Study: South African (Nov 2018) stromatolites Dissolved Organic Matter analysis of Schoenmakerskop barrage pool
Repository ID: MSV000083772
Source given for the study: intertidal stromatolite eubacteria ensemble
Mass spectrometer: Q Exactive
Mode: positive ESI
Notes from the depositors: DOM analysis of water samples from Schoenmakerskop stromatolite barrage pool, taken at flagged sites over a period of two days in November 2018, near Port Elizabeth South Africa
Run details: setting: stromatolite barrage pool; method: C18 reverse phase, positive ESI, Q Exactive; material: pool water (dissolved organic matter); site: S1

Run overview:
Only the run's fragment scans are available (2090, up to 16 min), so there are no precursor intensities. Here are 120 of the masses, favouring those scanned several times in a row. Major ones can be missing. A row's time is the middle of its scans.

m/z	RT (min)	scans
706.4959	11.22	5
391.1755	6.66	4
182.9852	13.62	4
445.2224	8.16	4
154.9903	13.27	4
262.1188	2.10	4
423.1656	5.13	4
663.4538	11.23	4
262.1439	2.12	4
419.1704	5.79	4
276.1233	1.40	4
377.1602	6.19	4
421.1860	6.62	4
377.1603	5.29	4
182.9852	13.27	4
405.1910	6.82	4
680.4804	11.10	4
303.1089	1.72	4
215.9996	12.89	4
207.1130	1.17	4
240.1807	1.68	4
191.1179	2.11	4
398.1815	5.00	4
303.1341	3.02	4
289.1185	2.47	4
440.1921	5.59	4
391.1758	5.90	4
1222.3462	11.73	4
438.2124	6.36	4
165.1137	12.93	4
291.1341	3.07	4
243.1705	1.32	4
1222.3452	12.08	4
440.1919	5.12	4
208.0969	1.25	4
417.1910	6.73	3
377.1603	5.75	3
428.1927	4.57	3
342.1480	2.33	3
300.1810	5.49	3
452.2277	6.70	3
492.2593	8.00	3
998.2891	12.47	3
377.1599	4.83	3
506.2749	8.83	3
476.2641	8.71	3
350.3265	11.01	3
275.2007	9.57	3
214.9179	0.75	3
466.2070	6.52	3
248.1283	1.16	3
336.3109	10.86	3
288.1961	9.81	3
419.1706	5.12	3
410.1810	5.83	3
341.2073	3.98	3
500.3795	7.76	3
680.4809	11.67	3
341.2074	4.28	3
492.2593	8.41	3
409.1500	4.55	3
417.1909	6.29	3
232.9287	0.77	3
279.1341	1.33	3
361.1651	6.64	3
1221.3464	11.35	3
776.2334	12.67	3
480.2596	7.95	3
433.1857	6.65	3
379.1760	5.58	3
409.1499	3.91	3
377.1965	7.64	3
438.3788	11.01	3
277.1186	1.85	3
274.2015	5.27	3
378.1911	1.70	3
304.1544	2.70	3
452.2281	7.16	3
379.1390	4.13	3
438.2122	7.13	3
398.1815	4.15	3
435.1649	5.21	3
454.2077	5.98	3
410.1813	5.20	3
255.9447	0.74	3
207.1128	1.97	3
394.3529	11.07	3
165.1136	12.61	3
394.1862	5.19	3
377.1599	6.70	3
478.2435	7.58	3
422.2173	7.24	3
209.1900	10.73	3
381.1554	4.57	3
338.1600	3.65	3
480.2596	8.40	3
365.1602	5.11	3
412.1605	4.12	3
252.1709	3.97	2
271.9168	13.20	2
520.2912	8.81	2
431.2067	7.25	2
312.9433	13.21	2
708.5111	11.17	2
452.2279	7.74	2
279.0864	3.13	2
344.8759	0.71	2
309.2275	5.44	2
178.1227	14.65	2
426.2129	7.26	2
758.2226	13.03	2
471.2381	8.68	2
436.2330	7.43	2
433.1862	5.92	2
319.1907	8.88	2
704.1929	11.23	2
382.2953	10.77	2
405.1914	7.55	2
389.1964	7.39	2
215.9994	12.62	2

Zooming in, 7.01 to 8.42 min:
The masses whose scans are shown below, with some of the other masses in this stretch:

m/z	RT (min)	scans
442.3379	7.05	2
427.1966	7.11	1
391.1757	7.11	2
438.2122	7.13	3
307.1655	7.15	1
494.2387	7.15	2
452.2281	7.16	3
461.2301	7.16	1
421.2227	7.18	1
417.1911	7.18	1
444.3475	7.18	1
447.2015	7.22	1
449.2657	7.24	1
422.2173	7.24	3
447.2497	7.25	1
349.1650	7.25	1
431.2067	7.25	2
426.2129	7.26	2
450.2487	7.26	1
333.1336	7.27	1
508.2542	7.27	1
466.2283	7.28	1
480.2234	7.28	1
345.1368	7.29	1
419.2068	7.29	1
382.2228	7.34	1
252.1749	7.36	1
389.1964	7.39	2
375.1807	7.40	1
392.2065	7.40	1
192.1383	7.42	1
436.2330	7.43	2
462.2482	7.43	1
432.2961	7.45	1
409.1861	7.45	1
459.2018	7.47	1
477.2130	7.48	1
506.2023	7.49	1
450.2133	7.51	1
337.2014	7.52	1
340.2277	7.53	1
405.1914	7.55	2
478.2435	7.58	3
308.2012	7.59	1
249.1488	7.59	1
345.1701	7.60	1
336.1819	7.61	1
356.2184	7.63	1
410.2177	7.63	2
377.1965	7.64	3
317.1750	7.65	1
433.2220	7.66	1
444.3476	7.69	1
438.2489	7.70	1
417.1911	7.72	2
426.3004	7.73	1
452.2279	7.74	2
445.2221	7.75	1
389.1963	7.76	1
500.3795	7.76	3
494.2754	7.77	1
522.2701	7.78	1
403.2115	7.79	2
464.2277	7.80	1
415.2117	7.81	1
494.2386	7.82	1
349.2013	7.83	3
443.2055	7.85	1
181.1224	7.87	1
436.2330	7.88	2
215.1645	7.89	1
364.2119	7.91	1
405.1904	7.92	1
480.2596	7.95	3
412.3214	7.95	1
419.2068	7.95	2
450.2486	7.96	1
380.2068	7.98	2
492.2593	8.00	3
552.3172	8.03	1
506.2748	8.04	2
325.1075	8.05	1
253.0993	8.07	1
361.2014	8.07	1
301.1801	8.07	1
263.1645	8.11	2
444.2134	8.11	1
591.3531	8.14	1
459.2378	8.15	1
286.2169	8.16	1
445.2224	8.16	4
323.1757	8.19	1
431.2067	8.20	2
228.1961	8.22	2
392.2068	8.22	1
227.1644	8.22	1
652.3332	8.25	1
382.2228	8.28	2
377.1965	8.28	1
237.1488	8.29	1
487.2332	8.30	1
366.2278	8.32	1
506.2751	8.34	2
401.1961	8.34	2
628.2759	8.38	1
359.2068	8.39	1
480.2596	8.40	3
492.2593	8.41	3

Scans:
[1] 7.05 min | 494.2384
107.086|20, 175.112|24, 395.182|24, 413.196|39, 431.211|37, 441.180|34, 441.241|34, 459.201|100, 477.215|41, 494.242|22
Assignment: Ion C25H36NO9+, likely [M+NH4]+ of C25H32O9; structure open.
Peak assignments:
  107.086 C8H11+
  175.112 C12H15O+
  413.196 C24H29O6+
  459.201 C25H31O8+ (H2O + NH3 lost)
  494.242 C25H36NO9+ precursor

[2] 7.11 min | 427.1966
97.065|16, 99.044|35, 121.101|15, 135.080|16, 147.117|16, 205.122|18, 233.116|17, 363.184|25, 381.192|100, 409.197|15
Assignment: Tentative composition C21H31O9+.
Peak assignments:
  97.065 C6H9O+
  99.044 C5H7O2+
  121.101 C9H13+
  135.080 C9H11O+
  147.117 C11H15+
  205.122 C13H17O2+
  381.192 C20H29O7+ (CH2O2 lost)

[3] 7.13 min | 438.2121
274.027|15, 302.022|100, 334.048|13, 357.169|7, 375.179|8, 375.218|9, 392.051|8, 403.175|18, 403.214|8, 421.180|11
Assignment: Ion C22H32NO8+, likely [M+NH4]+ of C22H28O8; structure open. Some main peaks are unassigned, so the spectrum may be mixed.

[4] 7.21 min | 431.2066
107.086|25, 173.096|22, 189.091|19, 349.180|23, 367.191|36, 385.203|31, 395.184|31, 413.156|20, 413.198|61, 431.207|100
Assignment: Ion C24H31O7+, likely [M+H]+ of C24H30O7; structure open.
Peak assignments:
  107.086 C8H11+
  173.096 C12H13O+
  189.091 C12H13O2+
  349.180 C23H25O3+
  367.191 C23H27O4+ (CH2O2 + H2O lost)
  395.184 C24H27O5+ (2 H2O lost)
  431.207 C24H31O7+ precursor

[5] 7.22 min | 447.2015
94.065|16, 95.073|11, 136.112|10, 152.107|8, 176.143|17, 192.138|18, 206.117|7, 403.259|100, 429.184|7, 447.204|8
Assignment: Ion formula C24H31O8+; adduct and structure open. This scan alone may not settle the call. Some main peaks are unassigned, so the spectrum may be mixed.

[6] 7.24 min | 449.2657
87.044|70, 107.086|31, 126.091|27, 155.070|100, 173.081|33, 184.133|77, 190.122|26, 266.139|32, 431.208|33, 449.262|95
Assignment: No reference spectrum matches. Formula candidates: C24H37N2O6+ 0.09. Low-mass fragments fit 173.081 C8H13O4+, 155.070 C8H11O3+, 126.091 C7H12NO+, 107.086 C8H11+, 87.044 C4H7O2+.

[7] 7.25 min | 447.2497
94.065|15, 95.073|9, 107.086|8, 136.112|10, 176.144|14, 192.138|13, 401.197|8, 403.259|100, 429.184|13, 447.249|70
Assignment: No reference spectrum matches. Formula candidates: C24H35N2O6+ 0.37. Losses from the precursor: CO2 to 403.259. Low-mass fragments fit 136.112 C9H14N+, 107.086 C8H11+, 94.065 C6H8N+.

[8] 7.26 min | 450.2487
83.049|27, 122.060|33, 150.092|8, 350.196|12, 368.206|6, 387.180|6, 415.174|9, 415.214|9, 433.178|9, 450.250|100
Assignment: Tentative composition C24H36NO7+. This scan alone may not settle the call.
Peak assignments:
  83.049 C5H7O+
  150.092 C9H12NO+
  350.196 C19H28NO5+ (C5H8O2 lost)
  368.206 C19H30NO6+ (C5H6O lost)
  387.180 C22H27O6+
  450.250 C24H36NO7+ precursor

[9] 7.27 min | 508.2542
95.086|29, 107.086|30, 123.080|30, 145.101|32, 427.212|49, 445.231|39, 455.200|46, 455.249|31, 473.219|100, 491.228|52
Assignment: Ion formula C26H38NO9+; adduct and structure open.
Peak assignments:
  95.086 C7H11+
  107.086 C8H11+
  123.080 C8H11O+
  145.101 C11H13+
  427.212 C25H31O6+
  445.231 C21H35NO9+•
  491.228 C26H35O9+ (NH3 lost)

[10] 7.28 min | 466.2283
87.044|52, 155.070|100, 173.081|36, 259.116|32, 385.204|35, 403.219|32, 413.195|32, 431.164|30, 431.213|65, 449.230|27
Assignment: Ion formula C20H36NO11+; adduct and structure open. Likely class: Carboxylic acids and derivatives. This scan alone may not settle the call.
Peak assignments:
  87.044 C4H7O2+
  155.070 C8H11O3+
  173.081 C8H13O4+
  403.219 C19H33NO8+•

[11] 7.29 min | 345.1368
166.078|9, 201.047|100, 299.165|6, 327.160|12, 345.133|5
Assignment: [M+H]+ of C19H21ClN2O2; best candidate, uncertain: De(carboxymethoxy) cetirizine acetic acid, O=C(O)CN1CCN(C(c2ccccc2)c2ccc(Cl)cc2)CC1.
Peak assignments:
  201.047 C13H10Cl+ (C6H12N2O2 lost)
  345.133 C19H22ClN2O2+ precursor
Possible structures for C19H21ClN2O2 [M+H]+ (probability):
  0.70 De(carboxymethoxy) cetirizine acetic acid, O=C(O)CN1CCN(C(c2ccccc2)c2ccc(Cl)cc2)CC1
  0.30 something else

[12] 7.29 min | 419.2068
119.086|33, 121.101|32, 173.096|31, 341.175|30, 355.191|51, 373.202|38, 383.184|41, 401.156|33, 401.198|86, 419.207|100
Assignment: Ion formula C23H31O7+; adduct and structure open.
Peak assignments:
  119.086 C9H11+
  121.101 C9H13+
  173.096 C12H13O+
  341.175 C21H25O4+ (C2H6O3 lost)
  355.191 C22H27O4+ (CH2O2 + H2O lost)
  373.202 C22H29O5+ (CH2O2 lost)
  383.184 C23H27O5+ (2 H2O lost)
  419.207 C23H31O7+ precursor

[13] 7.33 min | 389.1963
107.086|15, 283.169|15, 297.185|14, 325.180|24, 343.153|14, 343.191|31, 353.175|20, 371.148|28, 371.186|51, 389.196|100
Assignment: Ion C22H29O6+, likely [M+H]+ of C22H28O6; structure open.
Peak assignments:
  107.086 C8H11+
  283.169 C19H23O2+ (C3H6O4 lost)
  297.185 C20H25O2+ (C2H4O4 lost)
  325.180 C21H25O3+ (CH2O2 + H2O lost)
  343.153 C20H23O5+ (C2H6O lost)
  343.191 C21H27O4+ (CH2O2 lost)
  353.175 C22H25O4+ (2 H2O lost)
  371.186 C22H27O5+ (H2O lost)
  389.196 C22H29O6+ precursor

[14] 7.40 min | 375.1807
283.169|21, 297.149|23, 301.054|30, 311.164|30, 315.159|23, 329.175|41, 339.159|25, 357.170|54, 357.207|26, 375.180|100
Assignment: Ion C21H27O6+, likely [M+H]+ of C21H26O6; structure open.
Peak assignments:
  283.169 C19H23O2+ (C2H4O4 lost)
  297.149 C19H21O3+ (C2H6O3 lost)
  311.164 C20H23O3+ (CH2O2 + H2O lost)
  315.159 C19H23O4+ (C2H4O2 lost)
  329.175 C20H25O4+ (CH2O2 lost)
  339.159 C21H23O4+ (2 H2O lost)
  357.170 C21H25O5+ (H2O lost)
  375.180 C21H27O6+ precursor

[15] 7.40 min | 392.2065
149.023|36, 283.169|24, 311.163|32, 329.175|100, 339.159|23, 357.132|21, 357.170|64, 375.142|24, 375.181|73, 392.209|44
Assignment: Comes out with scan 14, and together they fit one molecule, C21H26O6, as [M+H]+ there and [M+NH4]+ here. So this ion is probably C21H30NO6+.
Peak assignments:
  149.023 C8H5O3+
  283.169 C19H23O2+ (C2H7NO4 lost)
  311.163 C20H23O3+
  329.175 C20H25O4+ (CH5NO2 lost)
  339.159 C21H23O4+ (2 H2O + NH3 lost)
  357.170 C21H25O5+ (H2O + NH3 lost)
  375.181 C21H27O6+ (NH3 lost)
  392.209 C21H30NO6+ precursor

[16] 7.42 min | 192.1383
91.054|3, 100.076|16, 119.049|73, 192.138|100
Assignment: [M+H]+ of C12H17NO; best candidate, uncertain: DEET, CCN(CC)C(=O)c1cccc(C)c1. Likely class: Benzene and substituted derivatives.
Peak assignments:
  91.054 C7H7+ (C5H11NO lost)
  100.076 C5H10NO+ (C7H8 lost)
  119.049 C8H7O+ (C4H11N lost)
  192.138 C12H18NO+ precursor
Possible structures for C12H17NO [M+H]+ (probability):
  0.61 DEET, CCN(CC)C(=O)c1cccc(C)c1
  0.39 something else

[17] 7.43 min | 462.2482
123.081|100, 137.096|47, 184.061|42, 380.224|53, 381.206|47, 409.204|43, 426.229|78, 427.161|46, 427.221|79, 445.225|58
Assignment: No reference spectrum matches. Formula: undetermined. Low-mass fragments fit 137.096 C9H13O+, 123.081 C8H11O+.

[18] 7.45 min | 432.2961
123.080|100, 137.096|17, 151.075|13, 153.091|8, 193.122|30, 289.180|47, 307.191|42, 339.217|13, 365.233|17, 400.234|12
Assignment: Ion C22H42NO7+, likely [M+NH4]+ of C22H38O7; structure open.
Peak assignments:
  123.080 C8H11O+
  137.096 C9H13O+
  151.075 C9H11O2+
  153.091 C9H13O2+
  193.122 C12H17O2+
  339.217 C19H31O5+
  365.233 C21H33O5+
Possible structures for C22H38O7 [M+NH4]+ (probability):
  0.10 CCC1OC(=O)C(C)C(=O)C(C)CC(C)(OC)CC(C)C(=O)C(C)C(O)C1(C)O
  0.05 COC1C(C)CC2(CO2)C(=O)C(C)C(O)C(C)C(C)OC(=O)C(C)C(OC)C1C
  0.04 CCC1OC(=O)C(C)C(O)C(C)C2OC3(OC1(C)C(O)C3C)C(C)CC2(C)OC
  0.81 something else

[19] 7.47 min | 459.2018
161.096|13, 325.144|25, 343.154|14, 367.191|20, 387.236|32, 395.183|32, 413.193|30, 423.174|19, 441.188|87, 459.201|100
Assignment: Tentative composition C25H31O8+.
Peak assignments:
  161.096 C11H13O+
  325.144 C20H21O4+ (C5H10O4 lost)
  343.154 C20H23O5+ (C5H8O3 lost)
  367.191 C23H27O4+ (C2H4O4 lost)
  459.201 C25H31O8+ precursor

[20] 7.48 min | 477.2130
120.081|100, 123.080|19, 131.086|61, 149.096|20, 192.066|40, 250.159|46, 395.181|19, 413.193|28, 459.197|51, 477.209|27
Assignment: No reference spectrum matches. Formula: undetermined. Low-mass fragments fit 149.096 C10H13O+, 131.086 C10H11+, 123.080 C8H11O+, 120.081 C8H10N+. Commonly read as 120.081 (phenylalanine immonium), though other structures fit.

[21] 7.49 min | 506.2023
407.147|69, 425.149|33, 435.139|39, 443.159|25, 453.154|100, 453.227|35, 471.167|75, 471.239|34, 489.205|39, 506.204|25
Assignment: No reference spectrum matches. Formula: undetermined.

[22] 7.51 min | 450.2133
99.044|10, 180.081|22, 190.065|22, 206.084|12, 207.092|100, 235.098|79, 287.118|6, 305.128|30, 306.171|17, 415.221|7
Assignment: Ion C24H28N5O4+, likely [M+H]+ of C24H27N5O4; structure open.
Peak assignments:
  99.044 C5H7O2+
  180.081 C13H10N+
  190.065 C14H8N+
  206.084 C14H10N2+•
  207.092 C14H11N2+
  235.098 C14H11N4+
  287.118 C19H15N2O+ (C5H13N3O3 lost)
  305.128 C19H17N2O2+ (C5H11N3O2 lost)
  306.171 C18H20N5+ (C6H8O4 lost)
Possible structures for C24H27N5O4 [M+H]+ (probability):
  0.47 CC(=O)CCC(=O)N(Cc1ccc(-c2ccccc2-c2nn[nH]n2)cc1)C(C(=O)O)C(C)C
  0.53 something else

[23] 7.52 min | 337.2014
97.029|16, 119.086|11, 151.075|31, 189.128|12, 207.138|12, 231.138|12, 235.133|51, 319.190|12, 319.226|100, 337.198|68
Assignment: Ion formula C19H29O5+; adduct and structure open.
Peak assignments:
  97.029 C5H5O2+
  119.086 C9H11+
  151.075 C9H11O2+ (C10H18O3 lost)
  189.128 C13H17O+ (C6H12O4 lost)
  207.138 C13H19O2+ (C6H10O3 lost)
  231.138 C15H19O2+ (C4H10O3 lost)
  235.133 C14H19O3+ (C5H10O2 lost)
  319.190 C19H27O4+ (H2O lost)
  337.198 C19H29O5+ precursor

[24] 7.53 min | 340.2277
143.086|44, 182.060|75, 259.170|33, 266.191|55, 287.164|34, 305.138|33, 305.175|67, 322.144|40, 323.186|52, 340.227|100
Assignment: Tentative composition C22H30NO2+. This spectrum alone may not be enough to confirm it.
Peak assignments:
  143.086 C11H11+ (C11H19NO2 lost)
  182.060 C12H8NO+ (C10H22O lost)
  259.170 C17H23O2+ (C5H7N lost)
  266.191 C19H24N+ (C3H6O2 lost)
  340.227 C22H30NO2+ precursor

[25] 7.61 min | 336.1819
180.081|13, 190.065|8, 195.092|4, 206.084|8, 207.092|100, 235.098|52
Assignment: Likely N-[[4-[2-(2H-tetrazol-5-yl)phenyl]phenyl]methyl]pentanamide, CCCCC(=O)NCc1ccc(-c2ccccc2-c2nn[nH]n2)cc1 (C19H21N5O, [M+H]+).
Peak assignments:
  180.081 C13H10N+ (C6H12N4O lost)
  190.065 C14H8N+ (C5H14N4O lost)
  195.092 C13H11N2+ (C6H11N3O lost)
  207.092 C14H11N2+ (C5H11N3O lost)
  235.098 C14H11N4+ (C5H11NO lost)
Possible structures for C19H21N5O [M+H]+ (probability):
  0.74 N-[[4-[2-(2H-tetrazol-5-yl)phenyl]phenyl]methyl]pentanamide, CCCCC(=O)NCc1ccc(-c2ccccc2-c2nn[nH]n2)cc1
  0.26 something else

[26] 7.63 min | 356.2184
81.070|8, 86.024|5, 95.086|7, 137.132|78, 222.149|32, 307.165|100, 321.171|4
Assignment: Tentative composition C17H30N3O5+. This spectrum alone may not be enough to confirm it.
Peak assignments:
  81.070 C6H9+
  86.024 C3H4NO2+
  95.086 C7H11+
  137.132 C10H17+
  222.149 C13H20NO2+ (C4H10N2O3 lost)
  307.165 C16H23N2O4+
Possible structures for C17H29N3O5 [M+H]+ (probability):
  0.30 N(alpha)-acetyl-N(tele)-(1,4-dihydroxynonan-3-yl)-histidine, CCCCCC(O)C(CCO)n1cnc(CC(NC(C)=O)C(=O)O)c1
  0.70 something else

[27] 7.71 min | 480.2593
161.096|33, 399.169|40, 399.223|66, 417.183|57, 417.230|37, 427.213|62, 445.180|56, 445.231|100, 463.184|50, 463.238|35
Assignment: Ion C25H38NO8+, likely [M+NH4]+ of C25H34O8; structure open.
Peak assignments:
  161.096 C11H13O+
  427.213 C25H31O6+ (2 H2O + NH3 lost)

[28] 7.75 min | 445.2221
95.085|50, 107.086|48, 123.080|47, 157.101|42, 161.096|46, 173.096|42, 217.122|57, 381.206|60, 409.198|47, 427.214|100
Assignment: Tentative composition C25H33O7+.
Peak assignments:
  95.085 C7H11+
  107.086 C8H11+
  123.080 C8H11O+
  157.101 C12H13+
  161.096 C11H13O+
  173.096 C12H13O+
  217.122 C14H17O2+
  381.206 C24H29O4+ (CH2O2 + H2O lost)

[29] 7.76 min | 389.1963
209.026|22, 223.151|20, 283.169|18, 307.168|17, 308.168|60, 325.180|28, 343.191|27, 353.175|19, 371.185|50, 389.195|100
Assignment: Ion C22H29O6+, likely [M+H]+ of C22H28O6; structure open.
Peak assignments:
  283.169 C19H23O2+ (C3H6O4 lost)
  325.180 C21H25O3+ (CH2O2 + H2O lost)
  343.191 C21H27O4+ (CH2O2 lost)
  353.175 C22H25O4+ (2 H2O lost)
  371.185 C22H27O5+ (H2O lost)
  389.195 C22H29O6+ precursor

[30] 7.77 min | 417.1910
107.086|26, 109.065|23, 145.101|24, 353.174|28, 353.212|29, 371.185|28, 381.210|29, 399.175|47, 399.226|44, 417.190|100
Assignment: Ion formula C23H29O7+; adduct and structure open.
Peak assignments:
  107.086 C8H11+
  109.065 C7H9O+
  145.101 C11H13+
  353.174 C22H25O4+ (CH2O2 + H2O lost)
  371.185 C22H27O5+ (CH2O2 lost)
  417.190 C23H29O7+ precursor

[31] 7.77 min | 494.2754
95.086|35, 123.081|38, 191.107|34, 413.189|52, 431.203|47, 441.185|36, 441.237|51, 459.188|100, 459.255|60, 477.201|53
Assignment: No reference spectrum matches. Formula: undetermined. Low-mass fragments fit 123.081 C8H11O+, 95.086 C7H11+.

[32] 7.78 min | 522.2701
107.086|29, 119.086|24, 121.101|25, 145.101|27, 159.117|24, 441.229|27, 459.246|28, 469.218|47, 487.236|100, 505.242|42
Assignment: Ion formula C27H40NO9+; adduct and structure open.
Peak assignments:
  107.086 C8H11+
  119.086 C9H11+
  121.101 C9H13+
  145.101 C11H13+
  159.117 C12H15+
  459.246 C22H37NO9+•
  505.242 C27H37O9+ (NH3 lost)

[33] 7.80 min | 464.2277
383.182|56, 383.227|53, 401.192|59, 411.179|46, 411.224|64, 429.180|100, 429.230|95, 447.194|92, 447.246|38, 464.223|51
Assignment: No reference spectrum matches. Formula: undetermined.

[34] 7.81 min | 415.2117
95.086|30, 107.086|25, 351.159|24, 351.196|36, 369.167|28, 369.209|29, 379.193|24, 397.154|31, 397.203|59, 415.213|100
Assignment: Ion C24H31O6+, likely [M+H]+ of C24H30O6; structure open.
Peak assignments:
  95.086 C7H11+
  107.086 C8H11+
  351.159 C22H23O4+
  351.196 C23H27O3+ (CH2O2 + H2O lost)
  415.213 C24H31O6+ precursor
Possible structures for C24H30O6 [M+H]+ (probability):
  0.07 CC(=O)C1CC(=O)C2(C)C1(C)CC(=O)C13OC21C(=O)CC1C(C)(C)C(=O)CCC13C
  0.03 Applanone C, CC(=O)C1=CC(O)C2(C)C1(C)C(=O)C=C1C3(C)CCC(=O)C(C)(C)C3CC(=O)C12O
  0.90 something else

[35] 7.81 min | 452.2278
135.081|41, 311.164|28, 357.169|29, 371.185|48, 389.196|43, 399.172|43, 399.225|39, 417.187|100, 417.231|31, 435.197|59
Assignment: Ion formula C23H34NO8+; adduct and structure open.
Peak assignments:
  135.081 C9H11O+
  311.164 C20H23O3+
  357.169 C21H25O5+
  371.185 C22H27O5+
  389.196 C22H29O6+ (CH5NO2 lost)
  399.225 C20H33NO7+•

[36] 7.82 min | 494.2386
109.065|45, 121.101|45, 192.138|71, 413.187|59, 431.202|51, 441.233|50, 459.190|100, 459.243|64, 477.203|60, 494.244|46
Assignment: Ion formula C25H36NO9+; adduct and structure open.
Peak assignments:
  109.065 C7H9O+
  121.101 C9H13+
  192.138 C12H18NO+
  494.244 C25H36NO9+ precursor

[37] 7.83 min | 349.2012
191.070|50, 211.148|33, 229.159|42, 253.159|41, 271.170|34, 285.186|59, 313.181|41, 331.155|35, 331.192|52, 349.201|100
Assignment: Ion C20H29O5+, likely [M+H]+ of C20H28O5; structure open.
Peak assignments:
  191.070 C11H11O3+ (C9H18O2 lost)
  211.148 C16H19+ (C4H10O5 lost)
  229.159 C16H21O+ (C4H8O4 lost)
  253.159 C18H21O+
  349.201 C20H29O5+ precursor

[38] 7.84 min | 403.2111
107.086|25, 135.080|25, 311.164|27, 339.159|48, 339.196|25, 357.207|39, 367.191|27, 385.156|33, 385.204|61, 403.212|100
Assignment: Tentative composition C23H31O6+.
Peak assignments:
  107.086 C8H11+
  135.080 C9H11O+
  311.164 C20H23O3+ (C3H8O3 lost)
  339.159 C21H23O4+
  339.196 C22H27O3+ (CH2O2 + H2O lost)
  357.207 C22H29O4+ (CH2O2 lost)
  367.191 C23H27O4+ (2 H2O lost)
  403.212 C23H31O6+ precursor
Possible structures (probability):
  0.07 CC12CCC3C(CCC4(O)CC(=O)CCC34C=O)C1(O)CCC2C1=CC(=O)OC1 as [M+H]+
  0.04 CC12CCC3C(CCC4(O)CC(O)CCC34C(=O)O)C1(O)CCC2C1=CC(=O)OC1 as [M+H-H2O]+
  0.89 something else

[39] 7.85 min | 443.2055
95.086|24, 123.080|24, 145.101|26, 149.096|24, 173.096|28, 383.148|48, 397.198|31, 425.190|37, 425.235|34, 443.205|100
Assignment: Ion C25H31O7+, likely [M+H]+ of C25H30O7; structure open. This scan alone may not settle the call.
Peak assignments:
  95.086 C7H11+
  123.080 C8H11O+
  145.101 C11H13+
  149.096 C10H13O+
  173.096 C12H13O+
  383.148 C22H23O6+ (C3H8O lost)
  443.205 C25H31O7+ precursor

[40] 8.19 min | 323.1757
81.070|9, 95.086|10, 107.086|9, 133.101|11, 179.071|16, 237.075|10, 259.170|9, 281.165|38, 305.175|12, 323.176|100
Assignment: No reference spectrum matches. Formula: undetermined. Losses from the precursor: C2H2O to 281.165. Low-mass fragments fit 133.101 C10H13+, 107.086 C8H11+, 95.086 C7H11+, 81.070 C6H9+.

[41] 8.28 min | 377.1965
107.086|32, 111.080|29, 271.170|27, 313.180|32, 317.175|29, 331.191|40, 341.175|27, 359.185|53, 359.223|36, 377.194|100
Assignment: Ion C21H29O6+, likely [M+H]+ of C21H28O6; structure open. Likely class: Prenol lipids.
Peak assignments:
  107.086 C8H11+
  111.080 C7H11O+
  271.170 C18H23O2+ (C3H6O4 lost)
  313.180 C20H25O3+ (CH2O2 + H2O lost)
  317.175 C19H25O4+ (C2H4O2 lost)
  331.191 C20H27O4+ (CH2O2 lost)
  341.175 C21H25O4+ (2 H2O lost)
  359.185 C21H27O5+ (H2O lost)
  377.194 C21H29O6+ precursor

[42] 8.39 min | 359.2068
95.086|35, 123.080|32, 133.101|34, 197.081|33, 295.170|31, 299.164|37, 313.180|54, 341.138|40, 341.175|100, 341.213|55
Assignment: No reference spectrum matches. Formula: undetermined. Low-mass fragments fit 133.101 C10H13+, 123.080 C8H11O+, 95.086 C7H11+.

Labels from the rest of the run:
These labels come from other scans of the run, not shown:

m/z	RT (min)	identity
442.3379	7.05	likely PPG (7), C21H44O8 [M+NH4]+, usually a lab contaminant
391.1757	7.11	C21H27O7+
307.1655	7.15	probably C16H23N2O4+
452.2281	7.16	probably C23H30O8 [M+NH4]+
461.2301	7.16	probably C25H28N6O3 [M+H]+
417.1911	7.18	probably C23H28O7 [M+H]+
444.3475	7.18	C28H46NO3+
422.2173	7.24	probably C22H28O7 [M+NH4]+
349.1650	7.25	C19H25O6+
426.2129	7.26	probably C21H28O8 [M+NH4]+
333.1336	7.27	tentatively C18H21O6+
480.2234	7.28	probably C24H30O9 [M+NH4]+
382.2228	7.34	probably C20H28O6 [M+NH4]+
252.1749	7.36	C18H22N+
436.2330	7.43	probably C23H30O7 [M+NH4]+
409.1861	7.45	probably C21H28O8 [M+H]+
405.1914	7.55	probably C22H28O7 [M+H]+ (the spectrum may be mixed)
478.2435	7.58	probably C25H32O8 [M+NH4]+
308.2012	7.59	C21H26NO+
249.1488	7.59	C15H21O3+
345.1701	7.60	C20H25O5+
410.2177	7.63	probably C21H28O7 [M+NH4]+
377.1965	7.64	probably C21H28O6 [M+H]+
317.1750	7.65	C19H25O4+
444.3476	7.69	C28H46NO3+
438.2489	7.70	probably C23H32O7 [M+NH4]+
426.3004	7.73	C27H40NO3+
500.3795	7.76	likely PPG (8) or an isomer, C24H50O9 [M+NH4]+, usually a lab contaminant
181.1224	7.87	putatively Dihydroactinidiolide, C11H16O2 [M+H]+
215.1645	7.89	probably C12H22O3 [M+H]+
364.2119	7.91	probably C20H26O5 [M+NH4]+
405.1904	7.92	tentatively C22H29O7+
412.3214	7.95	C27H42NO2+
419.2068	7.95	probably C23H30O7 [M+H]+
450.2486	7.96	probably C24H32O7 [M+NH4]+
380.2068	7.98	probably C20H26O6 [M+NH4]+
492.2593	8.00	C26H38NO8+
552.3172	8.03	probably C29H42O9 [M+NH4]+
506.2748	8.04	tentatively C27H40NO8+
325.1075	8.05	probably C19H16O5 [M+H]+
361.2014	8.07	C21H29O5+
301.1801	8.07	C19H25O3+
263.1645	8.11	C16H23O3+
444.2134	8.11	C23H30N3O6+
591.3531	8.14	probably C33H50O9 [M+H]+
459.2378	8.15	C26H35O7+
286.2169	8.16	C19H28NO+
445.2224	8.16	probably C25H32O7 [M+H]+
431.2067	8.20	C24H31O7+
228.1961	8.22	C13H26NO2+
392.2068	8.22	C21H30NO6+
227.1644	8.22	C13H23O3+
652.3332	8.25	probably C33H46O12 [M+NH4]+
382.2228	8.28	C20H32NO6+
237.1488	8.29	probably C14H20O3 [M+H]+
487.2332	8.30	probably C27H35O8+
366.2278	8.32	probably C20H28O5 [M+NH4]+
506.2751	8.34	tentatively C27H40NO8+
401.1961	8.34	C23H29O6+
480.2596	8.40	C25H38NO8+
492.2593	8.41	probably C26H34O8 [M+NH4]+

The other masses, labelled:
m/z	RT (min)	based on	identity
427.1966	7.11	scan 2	tentatively C21H31O9+
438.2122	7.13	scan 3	probably C22H28O8 [M+NH4]+ (the spectrum may be mixed)
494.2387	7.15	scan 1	probably C25H32O9 [M+NH4]+
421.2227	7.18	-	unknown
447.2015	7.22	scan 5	probably C24H31O8+ (the spectrum may be mixed)
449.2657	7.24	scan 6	unknown
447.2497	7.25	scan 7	unknown
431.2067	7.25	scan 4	probably C24H30O7 [M+H]+
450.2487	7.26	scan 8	tentatively C24H36NO7+
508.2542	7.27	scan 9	C26H38NO9+
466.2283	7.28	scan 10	probably C20H36NO11+
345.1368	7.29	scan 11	tentatively De(carboxymethoxy) cetirizine acetic acid, C19H21ClN2O2 [M+H]+
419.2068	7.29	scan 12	C23H31O7+
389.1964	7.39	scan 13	probably C22H28O6 [M+H]+
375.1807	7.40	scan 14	probably C21H26O6 [M+H]+
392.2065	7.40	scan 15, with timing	probably [M+NH4]+ of the molecule that gives 375.1807 (C21H26O6)
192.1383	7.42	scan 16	tentatively DEET, C12H17NO [M+H]+
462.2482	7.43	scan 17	unknown
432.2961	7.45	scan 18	probably C22H38O7 [M+NH4]+
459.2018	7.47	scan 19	tentatively C25H31O8+
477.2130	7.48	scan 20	unknown
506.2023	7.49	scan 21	unknown
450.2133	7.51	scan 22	probably C24H27N5O4 [M+H]+
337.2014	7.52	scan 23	C19H29O5+
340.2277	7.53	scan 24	tentatively C22H30NO2+
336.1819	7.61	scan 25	likely N-[[4-[2-(2H-tetrazol-5-yl)phenyl]phenyl]methyl]pentanamide, C19H21N5O [M+H]+
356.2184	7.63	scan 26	tentatively C17H30N3O5+
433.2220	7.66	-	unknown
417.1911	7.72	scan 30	C23H29O7+
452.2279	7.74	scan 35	C23H34NO8+
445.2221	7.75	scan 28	tentatively C25H33O7+
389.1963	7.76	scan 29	probably C22H28O6 [M+H]+
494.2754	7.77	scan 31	unknown
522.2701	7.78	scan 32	C27H40NO9+
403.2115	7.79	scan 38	tentatively C23H31O6+
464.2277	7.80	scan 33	unknown
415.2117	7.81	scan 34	probably C24H30O6 [M+H]+
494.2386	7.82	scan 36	C25H36NO9+
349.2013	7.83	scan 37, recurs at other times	probably C20H28O5 [M+H]+ (perhaps background, or a peak's tail)
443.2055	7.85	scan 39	probably C25H30O7 [M+H]+
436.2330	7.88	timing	probably [M+NH4]+ of the molecule that gives 419.2068 (C23H30O7)
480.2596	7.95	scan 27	probably C25H34O8 [M+NH4]+
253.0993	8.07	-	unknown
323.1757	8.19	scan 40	unknown
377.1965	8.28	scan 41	probably C21H28O6 [M+H]+
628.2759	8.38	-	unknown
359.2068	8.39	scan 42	unknown

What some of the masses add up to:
- At 7.40 min, 2 masses probably come from one molecule, C21H26O6: 375.1807 [M+H]+ and 392.2065 [M+NH4]+.
- At 7.95 min, 2 masses probably come from one molecule, C23H30O7: 419.2068 [M+H]+ and 436.2330 [M+NH4]+.